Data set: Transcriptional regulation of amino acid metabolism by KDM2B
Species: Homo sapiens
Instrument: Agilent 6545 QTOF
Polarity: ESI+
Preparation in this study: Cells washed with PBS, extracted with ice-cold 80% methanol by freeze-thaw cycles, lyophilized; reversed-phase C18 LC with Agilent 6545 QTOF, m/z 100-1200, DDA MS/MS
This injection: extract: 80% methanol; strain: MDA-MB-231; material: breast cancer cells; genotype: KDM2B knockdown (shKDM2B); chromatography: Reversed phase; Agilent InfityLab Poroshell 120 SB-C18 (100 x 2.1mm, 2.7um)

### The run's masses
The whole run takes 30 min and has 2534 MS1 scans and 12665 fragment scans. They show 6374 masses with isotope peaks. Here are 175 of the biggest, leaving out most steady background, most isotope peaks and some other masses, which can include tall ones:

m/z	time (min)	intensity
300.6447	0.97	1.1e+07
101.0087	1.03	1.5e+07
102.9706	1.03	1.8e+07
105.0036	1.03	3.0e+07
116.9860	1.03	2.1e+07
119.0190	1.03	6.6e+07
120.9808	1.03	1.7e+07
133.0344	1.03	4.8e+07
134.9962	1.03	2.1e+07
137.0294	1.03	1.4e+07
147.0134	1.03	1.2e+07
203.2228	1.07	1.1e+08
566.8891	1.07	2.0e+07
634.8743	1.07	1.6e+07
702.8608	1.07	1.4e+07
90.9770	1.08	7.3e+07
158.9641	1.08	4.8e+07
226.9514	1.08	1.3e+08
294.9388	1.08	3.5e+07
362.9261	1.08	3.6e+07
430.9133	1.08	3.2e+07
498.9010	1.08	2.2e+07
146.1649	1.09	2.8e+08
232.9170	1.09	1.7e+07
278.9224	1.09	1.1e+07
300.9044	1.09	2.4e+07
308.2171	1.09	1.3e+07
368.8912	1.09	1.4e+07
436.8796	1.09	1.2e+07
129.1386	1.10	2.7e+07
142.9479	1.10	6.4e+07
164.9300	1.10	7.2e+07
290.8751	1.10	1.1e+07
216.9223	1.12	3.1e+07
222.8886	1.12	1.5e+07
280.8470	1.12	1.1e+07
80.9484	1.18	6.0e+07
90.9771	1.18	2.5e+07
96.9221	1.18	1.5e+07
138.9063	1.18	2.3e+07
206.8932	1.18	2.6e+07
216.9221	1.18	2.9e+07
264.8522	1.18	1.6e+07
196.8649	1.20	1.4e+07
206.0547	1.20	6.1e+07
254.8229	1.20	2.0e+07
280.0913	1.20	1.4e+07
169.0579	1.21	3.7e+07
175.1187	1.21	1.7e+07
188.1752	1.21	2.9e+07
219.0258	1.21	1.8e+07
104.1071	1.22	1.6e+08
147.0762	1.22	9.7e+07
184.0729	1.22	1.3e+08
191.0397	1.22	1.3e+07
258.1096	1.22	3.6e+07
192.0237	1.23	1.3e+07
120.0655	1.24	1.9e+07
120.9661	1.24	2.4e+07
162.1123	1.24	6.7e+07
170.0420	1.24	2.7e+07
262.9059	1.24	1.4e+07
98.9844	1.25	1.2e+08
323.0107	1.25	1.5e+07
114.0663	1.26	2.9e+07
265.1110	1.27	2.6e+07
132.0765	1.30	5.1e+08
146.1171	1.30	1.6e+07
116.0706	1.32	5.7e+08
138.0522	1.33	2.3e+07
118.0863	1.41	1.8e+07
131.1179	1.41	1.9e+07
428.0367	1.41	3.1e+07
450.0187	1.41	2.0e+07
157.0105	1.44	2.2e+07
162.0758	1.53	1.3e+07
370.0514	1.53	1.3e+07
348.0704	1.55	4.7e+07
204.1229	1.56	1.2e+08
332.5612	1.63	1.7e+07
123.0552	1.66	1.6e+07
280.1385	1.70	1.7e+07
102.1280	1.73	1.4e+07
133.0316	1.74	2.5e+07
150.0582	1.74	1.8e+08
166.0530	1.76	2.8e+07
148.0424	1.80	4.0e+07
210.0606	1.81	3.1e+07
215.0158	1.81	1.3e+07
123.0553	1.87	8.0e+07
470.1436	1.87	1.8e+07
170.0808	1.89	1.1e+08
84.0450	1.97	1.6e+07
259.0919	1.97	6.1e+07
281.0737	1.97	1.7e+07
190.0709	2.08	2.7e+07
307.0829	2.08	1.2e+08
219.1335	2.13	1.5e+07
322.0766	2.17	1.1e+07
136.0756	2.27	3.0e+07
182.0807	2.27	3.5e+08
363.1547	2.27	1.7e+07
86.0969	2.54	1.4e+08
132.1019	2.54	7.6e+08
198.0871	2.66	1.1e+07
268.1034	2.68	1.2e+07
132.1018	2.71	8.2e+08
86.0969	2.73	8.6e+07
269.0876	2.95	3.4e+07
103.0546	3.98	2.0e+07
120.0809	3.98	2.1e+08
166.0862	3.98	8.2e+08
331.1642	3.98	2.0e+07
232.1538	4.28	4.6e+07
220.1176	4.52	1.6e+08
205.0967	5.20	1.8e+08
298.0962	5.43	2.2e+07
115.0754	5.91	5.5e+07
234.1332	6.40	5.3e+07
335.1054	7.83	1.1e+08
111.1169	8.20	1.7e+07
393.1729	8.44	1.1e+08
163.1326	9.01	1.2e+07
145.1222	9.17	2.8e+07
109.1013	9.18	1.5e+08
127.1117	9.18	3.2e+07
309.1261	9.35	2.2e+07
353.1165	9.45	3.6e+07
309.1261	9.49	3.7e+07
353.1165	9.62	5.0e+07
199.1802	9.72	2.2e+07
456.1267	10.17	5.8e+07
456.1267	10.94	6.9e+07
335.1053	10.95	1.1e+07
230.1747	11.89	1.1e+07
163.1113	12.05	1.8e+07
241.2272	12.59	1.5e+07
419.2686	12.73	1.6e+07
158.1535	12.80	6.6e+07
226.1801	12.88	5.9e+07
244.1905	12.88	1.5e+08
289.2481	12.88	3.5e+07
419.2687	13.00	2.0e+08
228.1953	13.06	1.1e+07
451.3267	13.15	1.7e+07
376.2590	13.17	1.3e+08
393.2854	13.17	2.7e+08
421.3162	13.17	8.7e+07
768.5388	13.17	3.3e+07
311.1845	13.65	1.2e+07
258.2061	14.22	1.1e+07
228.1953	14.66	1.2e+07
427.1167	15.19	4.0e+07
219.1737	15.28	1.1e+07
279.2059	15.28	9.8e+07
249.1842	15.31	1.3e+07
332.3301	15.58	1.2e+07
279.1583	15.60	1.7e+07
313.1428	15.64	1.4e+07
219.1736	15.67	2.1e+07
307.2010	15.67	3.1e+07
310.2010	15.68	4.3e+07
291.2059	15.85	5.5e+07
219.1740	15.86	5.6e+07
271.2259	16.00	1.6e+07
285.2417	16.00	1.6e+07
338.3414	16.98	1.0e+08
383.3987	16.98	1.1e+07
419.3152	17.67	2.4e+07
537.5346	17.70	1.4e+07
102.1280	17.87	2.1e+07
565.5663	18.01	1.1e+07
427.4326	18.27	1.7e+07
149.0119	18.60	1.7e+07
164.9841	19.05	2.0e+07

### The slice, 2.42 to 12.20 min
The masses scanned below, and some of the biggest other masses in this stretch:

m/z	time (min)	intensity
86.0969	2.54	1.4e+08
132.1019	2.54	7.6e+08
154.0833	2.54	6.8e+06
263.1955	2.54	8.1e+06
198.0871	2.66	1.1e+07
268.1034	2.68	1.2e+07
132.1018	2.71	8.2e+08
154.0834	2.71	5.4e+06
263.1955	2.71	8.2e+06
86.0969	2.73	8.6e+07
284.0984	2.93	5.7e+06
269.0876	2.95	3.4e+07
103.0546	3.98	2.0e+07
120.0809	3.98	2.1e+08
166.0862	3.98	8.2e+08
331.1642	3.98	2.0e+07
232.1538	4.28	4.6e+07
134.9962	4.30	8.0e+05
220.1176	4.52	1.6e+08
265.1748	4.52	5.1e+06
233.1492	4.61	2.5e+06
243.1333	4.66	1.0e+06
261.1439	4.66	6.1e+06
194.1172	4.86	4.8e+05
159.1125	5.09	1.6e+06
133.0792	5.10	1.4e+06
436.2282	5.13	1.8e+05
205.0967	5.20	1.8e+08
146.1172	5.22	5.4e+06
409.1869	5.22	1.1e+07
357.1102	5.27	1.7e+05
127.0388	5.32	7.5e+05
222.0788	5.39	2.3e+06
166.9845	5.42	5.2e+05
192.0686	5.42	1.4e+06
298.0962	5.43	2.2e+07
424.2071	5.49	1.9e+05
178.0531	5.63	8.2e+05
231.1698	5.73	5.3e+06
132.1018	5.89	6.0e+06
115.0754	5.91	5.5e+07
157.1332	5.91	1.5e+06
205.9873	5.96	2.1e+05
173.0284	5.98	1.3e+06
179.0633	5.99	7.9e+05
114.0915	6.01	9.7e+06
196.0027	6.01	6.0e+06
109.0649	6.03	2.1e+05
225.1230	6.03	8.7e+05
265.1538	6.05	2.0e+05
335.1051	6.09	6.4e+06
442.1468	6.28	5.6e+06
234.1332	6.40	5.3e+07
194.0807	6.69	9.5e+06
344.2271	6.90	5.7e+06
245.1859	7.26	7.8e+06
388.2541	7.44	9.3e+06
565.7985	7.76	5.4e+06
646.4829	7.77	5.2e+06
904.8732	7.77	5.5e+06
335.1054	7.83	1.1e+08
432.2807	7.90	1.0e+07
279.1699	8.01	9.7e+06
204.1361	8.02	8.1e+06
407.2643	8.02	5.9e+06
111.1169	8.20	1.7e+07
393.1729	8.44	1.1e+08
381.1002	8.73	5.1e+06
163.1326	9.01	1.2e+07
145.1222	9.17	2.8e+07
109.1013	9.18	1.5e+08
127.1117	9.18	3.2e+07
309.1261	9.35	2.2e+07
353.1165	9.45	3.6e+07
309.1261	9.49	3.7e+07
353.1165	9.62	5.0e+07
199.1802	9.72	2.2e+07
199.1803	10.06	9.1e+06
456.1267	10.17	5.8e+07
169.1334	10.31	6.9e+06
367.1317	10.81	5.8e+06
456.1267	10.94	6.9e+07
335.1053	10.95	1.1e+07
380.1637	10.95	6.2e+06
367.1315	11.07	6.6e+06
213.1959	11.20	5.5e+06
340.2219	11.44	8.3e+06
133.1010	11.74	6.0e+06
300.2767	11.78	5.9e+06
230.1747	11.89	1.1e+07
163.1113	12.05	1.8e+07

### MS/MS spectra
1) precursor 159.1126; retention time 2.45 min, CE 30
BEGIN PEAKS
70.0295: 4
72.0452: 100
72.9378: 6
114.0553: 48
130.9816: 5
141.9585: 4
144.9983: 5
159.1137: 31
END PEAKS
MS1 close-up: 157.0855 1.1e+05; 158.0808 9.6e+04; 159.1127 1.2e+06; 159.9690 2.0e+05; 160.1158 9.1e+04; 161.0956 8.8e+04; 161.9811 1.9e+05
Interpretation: [M+H]+ of C7H14N2O2; a weak lead is N,N-dimethylmorpholine-4-carboxamide, CN(C)C(=O)N1CCOCC1 or something close to it.
Assigned peaks: 72.0452 = C3H6NO+ (C4H9NO lost); 114.0553 = C5H8NO2+ (C2H7N lost); 159.1137 = C7H15N2O2+ precursor
Candidates for C7H14N2O2 [M+H]+, with the chance of each: N,N-dimethylmorpholine-4-carboxamide, CN(C)C(=O)N1CCOCC1 0.40; none of these 0.60

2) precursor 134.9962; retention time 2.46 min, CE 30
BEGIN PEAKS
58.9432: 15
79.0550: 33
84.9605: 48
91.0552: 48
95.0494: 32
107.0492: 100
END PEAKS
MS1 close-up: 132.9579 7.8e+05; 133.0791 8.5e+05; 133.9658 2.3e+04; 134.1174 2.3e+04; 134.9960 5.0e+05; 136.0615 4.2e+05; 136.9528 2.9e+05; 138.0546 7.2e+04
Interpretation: Unassigned.

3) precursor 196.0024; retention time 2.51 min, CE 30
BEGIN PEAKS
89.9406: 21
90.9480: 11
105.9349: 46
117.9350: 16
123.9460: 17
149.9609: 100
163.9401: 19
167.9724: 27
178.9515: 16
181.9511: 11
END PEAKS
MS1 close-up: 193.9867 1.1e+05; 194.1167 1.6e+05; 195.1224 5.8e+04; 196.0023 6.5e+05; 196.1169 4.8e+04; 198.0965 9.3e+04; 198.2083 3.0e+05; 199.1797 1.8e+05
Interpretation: Likely inorganic or metal-containing ion.

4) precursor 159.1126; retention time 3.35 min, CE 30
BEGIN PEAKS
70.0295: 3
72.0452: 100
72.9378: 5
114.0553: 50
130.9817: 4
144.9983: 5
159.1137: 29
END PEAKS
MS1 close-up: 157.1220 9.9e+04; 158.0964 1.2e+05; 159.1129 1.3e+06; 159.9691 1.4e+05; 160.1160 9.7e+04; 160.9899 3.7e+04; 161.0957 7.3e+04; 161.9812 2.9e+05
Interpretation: [M+H]+ of C7H14N2O2; a weak lead is N,N-dimethylmorpholine-4-carboxamide, CN(C)C(=O)N1CCOCC1 or something close to it.
Assigned peaks: 72.0452 = C3H6NO+ (C4H9NO lost); 114.0553 = C5H8NO2+ (C2H7N lost); 159.1137 = C7H15N2O2+ precursor
Candidates for C7H14N2O2 [M+H]+, with the chance of each: N,N-dimethylmorpholine-4-carboxamide, CN(C)C(=O)N1CCOCC1 0.40; none of these 0.60

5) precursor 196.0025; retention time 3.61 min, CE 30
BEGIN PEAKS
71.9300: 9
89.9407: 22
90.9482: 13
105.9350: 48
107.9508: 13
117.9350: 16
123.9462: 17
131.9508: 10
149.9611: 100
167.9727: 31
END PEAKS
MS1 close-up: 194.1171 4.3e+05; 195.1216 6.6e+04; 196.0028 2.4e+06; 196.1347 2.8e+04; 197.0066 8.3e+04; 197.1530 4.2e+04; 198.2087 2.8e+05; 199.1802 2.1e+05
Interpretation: Likely inorganic or metal-containing ion.

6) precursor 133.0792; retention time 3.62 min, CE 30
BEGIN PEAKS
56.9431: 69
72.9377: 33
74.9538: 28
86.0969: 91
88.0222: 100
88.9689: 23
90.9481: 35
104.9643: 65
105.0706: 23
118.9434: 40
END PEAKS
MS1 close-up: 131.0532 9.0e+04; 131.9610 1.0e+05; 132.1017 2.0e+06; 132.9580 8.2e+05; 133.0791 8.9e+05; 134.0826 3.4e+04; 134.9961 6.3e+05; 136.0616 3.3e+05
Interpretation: Ion formula probably C5H13N2S+. Some main peaks are unassigned, so the spectrum may be mixed.

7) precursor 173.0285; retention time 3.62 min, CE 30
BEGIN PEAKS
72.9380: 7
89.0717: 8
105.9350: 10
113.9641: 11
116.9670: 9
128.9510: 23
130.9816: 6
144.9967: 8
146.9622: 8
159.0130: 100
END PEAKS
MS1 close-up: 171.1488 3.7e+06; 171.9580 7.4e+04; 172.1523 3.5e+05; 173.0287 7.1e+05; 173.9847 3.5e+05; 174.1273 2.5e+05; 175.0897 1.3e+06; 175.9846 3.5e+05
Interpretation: Likely inorganic or metal-containing ion.

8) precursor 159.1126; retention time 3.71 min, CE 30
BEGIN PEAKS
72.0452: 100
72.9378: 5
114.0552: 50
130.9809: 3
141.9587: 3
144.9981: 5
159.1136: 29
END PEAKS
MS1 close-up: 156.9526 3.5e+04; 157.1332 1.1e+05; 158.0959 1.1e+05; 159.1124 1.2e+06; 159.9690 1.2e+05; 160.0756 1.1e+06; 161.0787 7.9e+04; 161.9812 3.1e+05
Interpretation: [M+H]+ of C7H14N2O2; a weak lead is N,N-dimethylmorpholine-4-carboxamide, CN(C)C(=O)N1CCOCC1 or something close to it.
Assigned peaks: 72.0452 = C3H6NO+ (C4H9NO lost); 114.0552 = C5H8NO2+ (C2H7N lost); 159.1136 = C7H15N2O2+ precursor
Candidates for C7H14N2O2 [M+H]+, with the chance of each: N,N-dimethylmorpholine-4-carboxamide, CN(C)C(=O)N1CCOCC1 0.40; none of these 0.60

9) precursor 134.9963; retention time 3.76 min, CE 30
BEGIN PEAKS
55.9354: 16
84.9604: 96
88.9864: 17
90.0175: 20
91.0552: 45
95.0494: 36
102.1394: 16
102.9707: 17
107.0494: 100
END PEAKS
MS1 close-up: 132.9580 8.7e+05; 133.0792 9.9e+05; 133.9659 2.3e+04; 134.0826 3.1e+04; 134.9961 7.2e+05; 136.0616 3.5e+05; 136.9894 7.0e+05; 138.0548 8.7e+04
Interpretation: Neutral losses: CH4O to 102.9707.

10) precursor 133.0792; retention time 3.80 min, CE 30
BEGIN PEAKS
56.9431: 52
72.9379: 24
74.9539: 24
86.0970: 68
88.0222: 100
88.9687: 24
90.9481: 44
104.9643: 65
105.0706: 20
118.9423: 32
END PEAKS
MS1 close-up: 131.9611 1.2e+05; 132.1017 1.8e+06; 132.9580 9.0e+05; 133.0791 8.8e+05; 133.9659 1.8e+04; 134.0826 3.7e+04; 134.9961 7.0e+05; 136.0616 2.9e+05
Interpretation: Ion formula probably C5H13N2S+. Some main peaks are unassigned, so the spectrum may be mixed. The spectrum may be mixed.

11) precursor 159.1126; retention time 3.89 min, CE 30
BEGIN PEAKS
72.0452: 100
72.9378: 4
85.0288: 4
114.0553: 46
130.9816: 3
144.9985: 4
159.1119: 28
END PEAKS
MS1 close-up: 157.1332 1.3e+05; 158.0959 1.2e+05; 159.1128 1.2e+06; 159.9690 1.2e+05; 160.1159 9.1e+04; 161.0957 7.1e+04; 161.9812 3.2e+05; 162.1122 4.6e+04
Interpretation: [M+H]+ of C7H14N2O2; a weak lead is N,N-dimethylmorpholine-4-carboxamide, CN(C)C(=O)N1CCOCC1 or something close to it.
Assigned peaks: 72.0452 = C3H6NO+ (C4H9NO lost); 85.0288 = C4H5O2+ (C3H10N2 lost); 114.0553 = C5H8NO2+ (C2H7N lost); 159.1119 = C7H15N2O2+ precursor
Candidates for C7H14N2O2 [M+H]+, with the chance of each: N,N-dimethylmorpholine-4-carboxamide, CN(C)C(=O)N1CCOCC1 0.40; none of these 0.60

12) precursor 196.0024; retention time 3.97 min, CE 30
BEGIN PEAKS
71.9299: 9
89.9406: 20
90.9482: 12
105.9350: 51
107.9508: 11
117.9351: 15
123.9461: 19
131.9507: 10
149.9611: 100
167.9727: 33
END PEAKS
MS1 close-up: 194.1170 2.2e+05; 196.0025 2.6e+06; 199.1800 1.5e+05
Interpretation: Likely inorganic or metal-containing ion.

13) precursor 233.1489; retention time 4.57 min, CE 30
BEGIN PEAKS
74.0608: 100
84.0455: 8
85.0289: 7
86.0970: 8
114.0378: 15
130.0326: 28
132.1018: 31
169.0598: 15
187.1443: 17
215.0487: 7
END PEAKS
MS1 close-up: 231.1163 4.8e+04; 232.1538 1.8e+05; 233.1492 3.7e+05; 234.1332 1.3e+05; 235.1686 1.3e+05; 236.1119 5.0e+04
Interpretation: C10H21N2O4+; most likely C10H20N2O4 as [M+H]+. No structure assigned. Class: Carboxylic acids and derivatives.
Assigned peaks: 74.0608 = C3H8NO+ (C7H13NO3 lost); 84.0455 = C4H6NO+ (C6H15NO3 lost); 85.0289 = C4H5O2+ (C6H16N2O2 lost); 86.0970 = C5H12N+ (C5H9NO4 lost); 132.1018 = C6H14NO2+ (C4H7NO2 lost); 187.1443 = C9H19N2O2+ (CH2O2 lost)

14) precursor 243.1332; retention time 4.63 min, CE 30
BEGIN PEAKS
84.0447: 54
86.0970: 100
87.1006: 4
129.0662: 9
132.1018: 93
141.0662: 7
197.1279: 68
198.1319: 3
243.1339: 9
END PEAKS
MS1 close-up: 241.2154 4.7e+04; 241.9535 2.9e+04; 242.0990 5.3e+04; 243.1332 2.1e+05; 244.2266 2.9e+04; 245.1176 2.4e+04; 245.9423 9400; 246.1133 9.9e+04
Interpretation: C11H19N2O4+; most likely C11H18N2O4 as [M+H]+. No structure assigned. Class: Carboxylic acids and derivatives.
Assigned peaks: 84.0447 = C4H6NO+ (C7H13NO3 lost); 86.0970 = C5H12N+ (C6H7NO4 lost); 129.0662 = C5H9N2O2+ (C6H10O2 lost); 132.1018 = C6H14NO2+ (C5H5NO2 lost); 141.0662 = C6H9N2O2+ (C5H10O2 lost); 243.1339 = C11H19N2O4+ precursor
Candidates for C11H18N2O4 [M+H]+, with the chance of each: Pyroglutamylleucine, CC(C)CC(NC(=O)C1CCC(=O)N1)C(=O)O 0.13; CC(C)CC1NC(=O)C(CCC(=O)O)NC1=O 0.03; none of these 0.84

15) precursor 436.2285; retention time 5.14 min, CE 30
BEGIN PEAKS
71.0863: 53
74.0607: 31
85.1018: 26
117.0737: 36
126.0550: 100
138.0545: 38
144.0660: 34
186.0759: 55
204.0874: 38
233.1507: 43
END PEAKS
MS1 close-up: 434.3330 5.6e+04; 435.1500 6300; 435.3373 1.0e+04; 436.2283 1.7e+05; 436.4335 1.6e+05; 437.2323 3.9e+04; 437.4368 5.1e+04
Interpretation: C18H34N3O9+; most likely C18H33N3O9 as [M+H]+. No structure assigned.
Assigned peaks: 71.0863 = C5H11+; 74.0607 = C3H8NO+; 85.1018 = C6H13+; 126.0550 = C6H8NO2+; 138.0545 = C7H8NO2+; 144.0660 = C6H10NO3+; 186.0759 = C8H12NO4+; 204.0874 = C8H14NO5+; 233.1507 = C10H21N2O4+
Candidates for C18H33N3O9 [M+H]+, with the chance of each: CC(=O)NC1C(OC(C)C(N)C(=O)NC(CC(C)C)C(=O)O)OC(CO)C(O)C1O (in silico) 0.10; CCC(C)C(NC(=O)C(N)C(C)OC1OC(CO)C(O)C(O)C1NC(C)=O)C(=O)O (in silico) 0.06; none of these 0.84

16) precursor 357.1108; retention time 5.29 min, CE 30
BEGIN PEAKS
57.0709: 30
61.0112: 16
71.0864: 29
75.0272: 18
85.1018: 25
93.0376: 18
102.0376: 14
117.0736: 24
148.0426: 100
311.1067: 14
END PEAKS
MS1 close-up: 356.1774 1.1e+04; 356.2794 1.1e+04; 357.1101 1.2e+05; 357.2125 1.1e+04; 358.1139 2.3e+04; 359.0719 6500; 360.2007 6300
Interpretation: C15H21N2O6S+; most likely C15H20N2O6S as [M+H]+. No structure assigned. Class: Carboxylic acids and derivatives.
Assigned peaks: 57.0709 = C4H9+; 61.0112 = C2H5S+; 71.0864 = C5H11+; 75.0272 = C3H7S+; 85.1018 = C6H13+; 93.0376 = C3H9OS+; 102.0376 = C4H8NS+; 117.0736 = C6H13S+; 148.0426 = C5H10NO2S+; 311.1067 = C14H19N2O4S+ (CH2O2 lost)

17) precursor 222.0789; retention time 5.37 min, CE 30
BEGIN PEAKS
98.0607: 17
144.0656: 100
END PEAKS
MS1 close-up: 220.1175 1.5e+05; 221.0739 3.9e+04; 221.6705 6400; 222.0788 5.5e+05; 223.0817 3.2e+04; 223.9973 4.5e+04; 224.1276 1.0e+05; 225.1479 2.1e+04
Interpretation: Ion formula C8H16NO4S+; adduct and structure open. Class: Carboxylic acids and derivatives.
Assigned peaks: 98.0607 = C5H8NO+ (C3H8O3S lost); 144.0656 = C6H10NO3+ (C2H6OS lost)

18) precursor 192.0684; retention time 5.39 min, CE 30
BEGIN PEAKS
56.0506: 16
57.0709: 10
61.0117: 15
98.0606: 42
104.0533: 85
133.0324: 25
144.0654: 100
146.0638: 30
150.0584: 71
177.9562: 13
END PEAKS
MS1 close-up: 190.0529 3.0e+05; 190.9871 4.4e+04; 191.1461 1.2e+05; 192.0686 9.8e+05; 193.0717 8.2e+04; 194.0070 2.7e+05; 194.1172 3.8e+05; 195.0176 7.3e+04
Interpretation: C7H14NO3S+; most likely C7H13NO3S as [M+H]+. No structure assigned. Class: Carboxylic acids and derivatives.
Assigned peaks: 56.0506 = C3H6N+ (C4H8O3S lost); 57.0709 = C4H9+ (C3H5NO3S lost); 61.0117 = C2H5S+ (C5H9NO3 lost); 98.0606 = C5H8NO+ (C2H6O2S lost); 104.0533 = C4H10NS+ (C3H4O3 lost); 133.0324 = C5H9O2S+ (C2H5NO lost); 144.0654 = C6H10NO3+ (CH4S lost); 146.0638 = C6H12NOS+ (CH2O2 lost); 150.0584 = C5H12NO2S+ (C2H2O lost)

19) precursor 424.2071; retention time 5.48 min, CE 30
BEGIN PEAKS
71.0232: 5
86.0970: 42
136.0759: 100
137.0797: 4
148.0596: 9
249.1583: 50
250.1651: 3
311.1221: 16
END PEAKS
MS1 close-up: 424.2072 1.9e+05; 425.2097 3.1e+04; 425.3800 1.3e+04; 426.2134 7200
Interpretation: C20H30N3O7+; most likely C20H29N3O7 as [M+H]+. No structure assigned.
Assigned peaks: 86.0970 = C5H12N+; 136.0759 = C8H10NO+
Candidates for C20H29N3O7 [M+H]+, with the chance of each: Tyr-Leu-Glu, CC(C)CC(NC(=O)C(N)Cc1ccc(O)cc1)C(=O)NC(CCC(=O)O)C(=O)O 0.49; Tyr-Ile-Glu, CCC(C)C(NC(=O)C(N)Cc1ccc(O)cc1)C(=O)NC(CCC(=O)O)C(=O)O 0.05; none of these 0.46

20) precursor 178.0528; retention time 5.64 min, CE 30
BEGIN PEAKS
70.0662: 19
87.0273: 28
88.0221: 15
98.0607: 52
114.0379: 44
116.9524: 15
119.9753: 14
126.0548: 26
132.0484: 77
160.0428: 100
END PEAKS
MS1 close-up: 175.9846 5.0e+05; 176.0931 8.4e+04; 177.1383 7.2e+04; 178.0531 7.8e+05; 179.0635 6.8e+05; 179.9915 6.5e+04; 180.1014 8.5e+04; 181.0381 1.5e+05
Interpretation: C6H12NO3S+; most likely C6H11NO3S as [M+H]+. No structure assigned. Class: Carboxylic acids and derivatives.
Assigned peaks: 70.0662 = C4H8N+ (C2H4O3S lost); 87.0273 = C4H7S+ (C2H5NO3 lost); 88.0221 = C3H6NS+ (C3H6O3 lost); 98.0607 = C5H8NO+ (CH4O2S lost); 114.0379 = C5H8NS+ (CH2O2 + H2O lost); 119.9753 = C2H2NO3S+ (C4H10 lost); 126.0548 = C6H8NO2+; 132.0484 = C5H10NOS+ (CH2O2 lost); 160.0428 = C6H10NO2S+ (H2O lost)

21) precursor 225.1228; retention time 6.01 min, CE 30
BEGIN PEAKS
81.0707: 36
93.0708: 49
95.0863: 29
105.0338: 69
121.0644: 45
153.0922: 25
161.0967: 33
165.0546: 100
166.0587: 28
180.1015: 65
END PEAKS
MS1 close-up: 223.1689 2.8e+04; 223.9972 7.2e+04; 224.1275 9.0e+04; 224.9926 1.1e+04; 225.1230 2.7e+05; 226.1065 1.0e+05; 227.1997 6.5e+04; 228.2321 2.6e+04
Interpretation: Ion formula C11H17N2O3+; adduct and structure open.
Assigned peaks: 81.0707 = C6H9+ (C5H8N2O3 lost); 93.0708 = C7H9+ (C4H8N2O3 lost); 95.0863 = C7H11+ (C4H6N2O3 lost); 105.0338 = C7H5O+ (C4H12N2O2 lost); 121.0644 = C8H9O+ (C3H8N2O2 lost); 153.0922 = C9H13O2+ (C2H4N2O lost); 165.0546 = C9H9O3+ (C2H8N2 lost)

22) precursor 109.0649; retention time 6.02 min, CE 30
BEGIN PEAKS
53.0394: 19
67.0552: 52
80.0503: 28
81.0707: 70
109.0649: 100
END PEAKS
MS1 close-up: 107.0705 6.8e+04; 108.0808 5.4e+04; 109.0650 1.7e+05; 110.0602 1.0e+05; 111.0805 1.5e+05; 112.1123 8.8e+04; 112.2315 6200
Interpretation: C7H9O+; most likely C7H8O as [M+H]+. No structure assigned.
Assigned peaks: 53.0394 = C4H5+ (C3H4O lost); 67.0552 = C5H7+ (C2H2O lost); 81.0707 = C6H9+ (CO lost); 109.0649 = C7H9O+ precursor
Candidates for C7H8O [M+H]+, with the chance of each: Benzyl alcohol, OCc1ccccc1 0.03; tricyclo[4.1.0.02,7]hept-4-en-3-ol, OC1C=CC2C3C1C23 0.03; bicyclo[3.2.0]hepta-3,6-dien-2-ol, OC1C=CC2C=CC12 0.03; Cc1cccc(O)c1 0.03; none of these 0.88

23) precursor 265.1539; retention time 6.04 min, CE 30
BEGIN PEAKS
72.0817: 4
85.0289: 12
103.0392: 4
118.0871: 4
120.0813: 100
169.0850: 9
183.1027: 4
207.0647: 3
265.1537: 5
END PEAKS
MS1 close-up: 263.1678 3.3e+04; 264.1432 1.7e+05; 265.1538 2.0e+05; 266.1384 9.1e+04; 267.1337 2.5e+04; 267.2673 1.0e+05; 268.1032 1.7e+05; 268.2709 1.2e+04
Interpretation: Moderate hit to Phenylalanylvaline, CC(C)C(NC(=O)C(N)Cc1ccccc1)C(=O)O; C14H20N2O3 as [M+H]+. The formula is firmer than the structure.
Assigned peaks: 72.0817 = C4H10N+ (C10H11NO3 lost); 118.0871 = C5H12NO2+ (C9H9NO lost); 120.0813 = C8H10N+ (C6H11NO3 lost); 265.1537 = C14H21N2O3+ precursor

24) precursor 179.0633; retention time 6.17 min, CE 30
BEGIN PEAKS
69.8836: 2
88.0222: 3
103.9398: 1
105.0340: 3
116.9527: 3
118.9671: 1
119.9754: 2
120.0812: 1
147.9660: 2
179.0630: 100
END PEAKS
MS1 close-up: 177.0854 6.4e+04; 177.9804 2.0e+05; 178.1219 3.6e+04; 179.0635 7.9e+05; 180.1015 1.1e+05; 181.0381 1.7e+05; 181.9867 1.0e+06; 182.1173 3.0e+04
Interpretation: Likely inorganic or metal-containing ion. This scan alone may not settle the call.

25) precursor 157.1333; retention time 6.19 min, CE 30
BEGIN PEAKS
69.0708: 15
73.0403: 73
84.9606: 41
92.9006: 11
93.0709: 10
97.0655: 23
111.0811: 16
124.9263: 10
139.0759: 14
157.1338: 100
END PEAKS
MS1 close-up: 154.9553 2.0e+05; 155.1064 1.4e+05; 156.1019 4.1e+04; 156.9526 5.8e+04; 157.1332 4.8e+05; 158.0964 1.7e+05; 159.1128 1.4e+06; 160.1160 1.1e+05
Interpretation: C8H17N2O+; most likely C8H16N2O as [M+H]+. No structure assigned.
Assigned peaks: 69.0708 = C5H9+ (C3H8N2O lost); 73.0403 = C2H5N2O+ (C6H12 lost); 93.0709 = C7H9+; 97.0655 = C6H9O+ (C2H8N2 lost); 111.0811 = C7H11O+ (CH6N2 lost); 157.1338 = C8H17N2O+ precursor

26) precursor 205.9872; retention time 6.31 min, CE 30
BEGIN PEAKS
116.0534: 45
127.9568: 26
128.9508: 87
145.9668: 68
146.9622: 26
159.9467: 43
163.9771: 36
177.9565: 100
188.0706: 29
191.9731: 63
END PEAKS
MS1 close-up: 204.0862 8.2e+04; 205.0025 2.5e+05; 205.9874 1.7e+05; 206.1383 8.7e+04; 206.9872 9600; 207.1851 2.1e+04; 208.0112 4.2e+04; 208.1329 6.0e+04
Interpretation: Likely inorganic or metal-containing ion.

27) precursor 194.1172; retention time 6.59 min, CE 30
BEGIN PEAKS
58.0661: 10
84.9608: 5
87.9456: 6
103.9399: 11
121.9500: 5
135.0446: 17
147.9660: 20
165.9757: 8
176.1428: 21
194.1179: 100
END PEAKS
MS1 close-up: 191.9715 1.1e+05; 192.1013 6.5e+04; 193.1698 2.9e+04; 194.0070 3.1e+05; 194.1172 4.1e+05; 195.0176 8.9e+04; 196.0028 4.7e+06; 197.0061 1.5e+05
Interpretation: Ion formula C11H16NO2+; adduct and structure open. This scan alone may not settle the call.

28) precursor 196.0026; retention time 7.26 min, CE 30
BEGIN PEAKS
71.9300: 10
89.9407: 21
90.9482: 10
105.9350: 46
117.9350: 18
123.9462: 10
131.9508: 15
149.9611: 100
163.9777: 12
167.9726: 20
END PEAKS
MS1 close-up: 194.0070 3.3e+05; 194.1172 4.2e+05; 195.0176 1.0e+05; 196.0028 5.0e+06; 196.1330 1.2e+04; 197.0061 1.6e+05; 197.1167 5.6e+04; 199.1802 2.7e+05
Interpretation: Likely inorganic or metal-containing ion.

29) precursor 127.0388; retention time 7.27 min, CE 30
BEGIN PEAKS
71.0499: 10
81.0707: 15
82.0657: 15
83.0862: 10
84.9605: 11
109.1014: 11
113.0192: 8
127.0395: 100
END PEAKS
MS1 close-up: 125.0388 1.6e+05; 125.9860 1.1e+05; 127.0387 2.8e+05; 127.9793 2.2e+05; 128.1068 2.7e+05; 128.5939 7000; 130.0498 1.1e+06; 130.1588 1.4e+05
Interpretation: Ion formula probably C6H7O3+. This scan alone may not settle the call.

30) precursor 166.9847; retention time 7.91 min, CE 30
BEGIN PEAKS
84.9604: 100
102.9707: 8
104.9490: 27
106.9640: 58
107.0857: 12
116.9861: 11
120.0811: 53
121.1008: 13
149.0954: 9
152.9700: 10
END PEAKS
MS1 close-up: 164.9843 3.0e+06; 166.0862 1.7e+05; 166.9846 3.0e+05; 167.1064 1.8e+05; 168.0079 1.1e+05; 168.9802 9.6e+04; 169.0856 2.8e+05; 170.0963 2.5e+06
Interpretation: Likely inorganic or metal-containing ion.

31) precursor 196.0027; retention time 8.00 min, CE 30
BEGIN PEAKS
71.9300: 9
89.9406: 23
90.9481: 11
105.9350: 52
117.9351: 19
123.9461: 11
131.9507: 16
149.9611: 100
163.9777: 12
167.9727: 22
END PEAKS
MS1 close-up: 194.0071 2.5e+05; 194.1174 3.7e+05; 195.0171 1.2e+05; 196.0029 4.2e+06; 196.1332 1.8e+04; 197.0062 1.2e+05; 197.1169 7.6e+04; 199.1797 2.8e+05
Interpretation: Likely inorganic or metal-containing ion.

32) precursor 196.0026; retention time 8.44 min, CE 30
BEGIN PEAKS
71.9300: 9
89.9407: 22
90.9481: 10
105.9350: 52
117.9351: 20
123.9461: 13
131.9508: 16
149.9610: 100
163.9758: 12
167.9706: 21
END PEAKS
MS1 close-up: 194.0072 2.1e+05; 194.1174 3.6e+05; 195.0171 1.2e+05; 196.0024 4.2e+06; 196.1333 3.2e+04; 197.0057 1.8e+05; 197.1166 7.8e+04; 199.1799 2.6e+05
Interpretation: Likely inorganic or metal-containing ion.

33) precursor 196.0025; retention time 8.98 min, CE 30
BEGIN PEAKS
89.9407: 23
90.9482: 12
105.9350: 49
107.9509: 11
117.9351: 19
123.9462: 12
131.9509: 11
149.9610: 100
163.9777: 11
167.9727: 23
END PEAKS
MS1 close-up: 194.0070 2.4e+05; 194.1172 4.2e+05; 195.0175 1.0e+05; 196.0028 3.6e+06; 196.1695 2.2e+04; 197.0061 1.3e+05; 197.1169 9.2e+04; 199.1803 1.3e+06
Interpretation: Likely inorganic or metal-containing ion.

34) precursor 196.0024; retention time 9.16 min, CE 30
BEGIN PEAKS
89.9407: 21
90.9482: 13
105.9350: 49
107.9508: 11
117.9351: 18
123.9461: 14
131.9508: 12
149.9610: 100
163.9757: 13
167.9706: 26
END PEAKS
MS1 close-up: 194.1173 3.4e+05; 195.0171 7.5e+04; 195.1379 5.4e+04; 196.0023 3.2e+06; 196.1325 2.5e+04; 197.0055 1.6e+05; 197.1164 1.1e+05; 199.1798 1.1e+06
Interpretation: Likely inorganic or metal-containing ion.

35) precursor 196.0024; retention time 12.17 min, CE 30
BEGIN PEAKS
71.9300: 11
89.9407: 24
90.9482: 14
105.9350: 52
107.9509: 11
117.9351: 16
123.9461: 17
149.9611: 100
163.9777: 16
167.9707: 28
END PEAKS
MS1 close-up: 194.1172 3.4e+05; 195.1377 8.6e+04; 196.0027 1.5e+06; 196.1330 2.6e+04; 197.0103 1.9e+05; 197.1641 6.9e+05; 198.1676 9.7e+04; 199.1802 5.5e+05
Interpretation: Likely inorganic or metal-containing ion.

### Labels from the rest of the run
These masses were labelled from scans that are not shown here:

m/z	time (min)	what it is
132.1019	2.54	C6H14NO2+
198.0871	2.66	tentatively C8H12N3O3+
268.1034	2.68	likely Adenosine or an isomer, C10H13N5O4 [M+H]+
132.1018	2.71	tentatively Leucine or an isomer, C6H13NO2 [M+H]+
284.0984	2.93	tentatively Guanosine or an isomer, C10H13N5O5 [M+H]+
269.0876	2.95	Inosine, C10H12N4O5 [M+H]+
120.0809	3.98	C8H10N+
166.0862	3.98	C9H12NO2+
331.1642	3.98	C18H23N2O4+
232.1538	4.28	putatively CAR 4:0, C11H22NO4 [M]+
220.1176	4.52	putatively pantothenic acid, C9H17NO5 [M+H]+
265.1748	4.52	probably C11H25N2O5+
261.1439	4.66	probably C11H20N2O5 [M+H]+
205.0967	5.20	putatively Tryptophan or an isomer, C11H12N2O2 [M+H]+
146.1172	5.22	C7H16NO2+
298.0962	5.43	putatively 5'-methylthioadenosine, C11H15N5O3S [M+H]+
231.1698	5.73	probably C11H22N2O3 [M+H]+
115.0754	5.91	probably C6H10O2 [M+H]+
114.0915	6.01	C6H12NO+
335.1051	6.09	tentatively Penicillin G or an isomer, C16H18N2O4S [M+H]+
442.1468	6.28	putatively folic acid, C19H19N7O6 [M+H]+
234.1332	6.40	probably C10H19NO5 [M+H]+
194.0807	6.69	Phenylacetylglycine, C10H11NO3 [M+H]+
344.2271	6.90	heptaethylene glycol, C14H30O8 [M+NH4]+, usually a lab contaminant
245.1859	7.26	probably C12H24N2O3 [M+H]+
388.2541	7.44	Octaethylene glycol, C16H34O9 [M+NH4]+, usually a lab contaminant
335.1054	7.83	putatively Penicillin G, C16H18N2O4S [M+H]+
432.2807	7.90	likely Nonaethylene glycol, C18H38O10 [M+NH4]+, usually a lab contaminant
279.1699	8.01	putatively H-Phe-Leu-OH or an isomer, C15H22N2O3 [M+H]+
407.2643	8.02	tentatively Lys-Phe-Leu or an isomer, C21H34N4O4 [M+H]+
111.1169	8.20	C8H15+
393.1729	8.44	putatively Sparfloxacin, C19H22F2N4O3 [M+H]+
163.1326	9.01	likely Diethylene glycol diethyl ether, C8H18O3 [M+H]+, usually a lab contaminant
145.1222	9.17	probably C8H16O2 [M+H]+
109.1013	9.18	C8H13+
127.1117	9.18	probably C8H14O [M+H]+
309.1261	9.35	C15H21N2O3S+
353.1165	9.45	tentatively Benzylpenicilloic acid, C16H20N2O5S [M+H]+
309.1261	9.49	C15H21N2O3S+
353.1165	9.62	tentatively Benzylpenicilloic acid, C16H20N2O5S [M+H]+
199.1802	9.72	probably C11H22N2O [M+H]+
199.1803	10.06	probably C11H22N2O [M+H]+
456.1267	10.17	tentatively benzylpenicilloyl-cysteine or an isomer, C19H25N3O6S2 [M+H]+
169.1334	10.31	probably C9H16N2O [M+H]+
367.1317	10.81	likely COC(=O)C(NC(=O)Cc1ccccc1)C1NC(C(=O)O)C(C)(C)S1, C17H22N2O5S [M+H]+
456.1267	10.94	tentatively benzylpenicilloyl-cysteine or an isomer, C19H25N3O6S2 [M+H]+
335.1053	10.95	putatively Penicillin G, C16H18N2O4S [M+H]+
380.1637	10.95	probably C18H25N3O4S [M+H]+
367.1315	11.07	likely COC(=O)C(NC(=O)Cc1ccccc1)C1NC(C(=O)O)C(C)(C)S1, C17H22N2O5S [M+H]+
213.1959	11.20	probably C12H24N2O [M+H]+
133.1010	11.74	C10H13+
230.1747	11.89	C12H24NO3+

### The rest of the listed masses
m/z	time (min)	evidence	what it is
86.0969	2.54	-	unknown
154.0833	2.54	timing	probably [M+Na]+ of the molecule that gives 132.1019 (C6H13NO2)
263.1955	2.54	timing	probably [2M+H]+ of the molecule that gives 132.1019 (C6H13NO2)
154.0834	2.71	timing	probably [M+Na]+ of the molecule that gives 132.1018 (tentatively Leucine or an isomer)
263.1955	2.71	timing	probably [2M+H]+ of the molecule that gives 132.1018 (tentatively Leucine or an isomer)
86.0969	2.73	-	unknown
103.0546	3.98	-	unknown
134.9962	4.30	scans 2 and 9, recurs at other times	unknown (perhaps background, or a peak's tail)
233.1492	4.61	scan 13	probably C10H20N2O4 [M+H]+
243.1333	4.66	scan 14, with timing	probably [M+H-H2O]+ of the molecule that gives 261.1439 (C11H20N2O5)
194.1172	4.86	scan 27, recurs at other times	probably C11H16NO2+ (perhaps background, or a peak's tail)
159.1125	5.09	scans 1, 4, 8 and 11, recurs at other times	tentatively N,N-dimethylmorpholine-4-carboxamide or an isomer, C7H14N2O2 [M+H]+ (perhaps background, or a peak's tail)
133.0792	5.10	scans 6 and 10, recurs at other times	tentatively C5H13N2S+ (the spectrum may be mixed) (perhaps background, or a peak's tail)
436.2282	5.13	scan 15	probably C18H33N3O9 [M+H]+
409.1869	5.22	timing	probably [2M+H]+ of the molecule that gives 205.0967 (putatively Tryptophan or an isomer)
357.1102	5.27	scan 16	probably C15H20N2O6S [M+H]+
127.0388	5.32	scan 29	tentatively C6H7O3+
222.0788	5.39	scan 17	C8H16NO4S+
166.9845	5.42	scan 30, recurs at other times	probably an inorganic or metal-containing ion (perhaps background, or a peak's tail)
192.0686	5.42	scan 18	probably C7H13NO3S [M+H]+
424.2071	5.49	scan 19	probably C20H29N3O7 [M+H]+
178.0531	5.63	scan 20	probably C6H11NO3S [M+H]+
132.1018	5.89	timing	probably [M+NH4]+ of the molecule that gives 115.0754 (C6H10O2)
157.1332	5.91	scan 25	probably C8H16N2O [M+H]+
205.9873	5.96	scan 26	probably an inorganic or metal-containing ion
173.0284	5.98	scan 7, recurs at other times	probably an inorganic or metal-containing ion (perhaps background, or a peak's tail)
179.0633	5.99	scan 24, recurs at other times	probably an inorganic or metal-containing ion (perhaps background, or a peak's tail)
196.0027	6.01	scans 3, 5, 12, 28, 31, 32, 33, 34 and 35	probably an inorganic or metal-containing ion
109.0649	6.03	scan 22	probably C7H8O [M+H]+
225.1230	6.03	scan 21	C11H17N2O3+
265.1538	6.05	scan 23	tentatively Phenylalanylvaline or an isomer, C14H20N2O3 [M+H]+
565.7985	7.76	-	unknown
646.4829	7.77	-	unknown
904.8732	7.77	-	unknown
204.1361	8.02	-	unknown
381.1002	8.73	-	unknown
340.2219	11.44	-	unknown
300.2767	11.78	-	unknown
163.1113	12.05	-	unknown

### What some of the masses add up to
- At 2.54 min, 3 masses probably come from one molecule, C6H13NO2: 132.1019 [M+H]+, 154.0833 [M+Na]+ and 263.1955 [2M+H]+.
- At 2.71 min, 3 masses probably come from one molecule, tentatively Leucine or an isomer (C6H13NO2): 132.1018 [M+H]+, 154.0834 [M+Na]+ and 263.1955 [2M+H]+.
- At 4.66 min, 2 masses probably come from one molecule, C11H20N2O5: 261.1439 [M+H]+ and 243.1333 [M+H-H2O]+.
- At 5.20 min, 2 masses probably come from one molecule, putatively Tryptophan or an isomer (C11H12N2O2): 205.0967 [M+H]+ and 409.1869 [2M+H]+.
- At 5.91 min, 2 masses probably come from one molecule, C6H10O2: 115.0754 [M+H]+ and 132.1018 [M+NH4]+.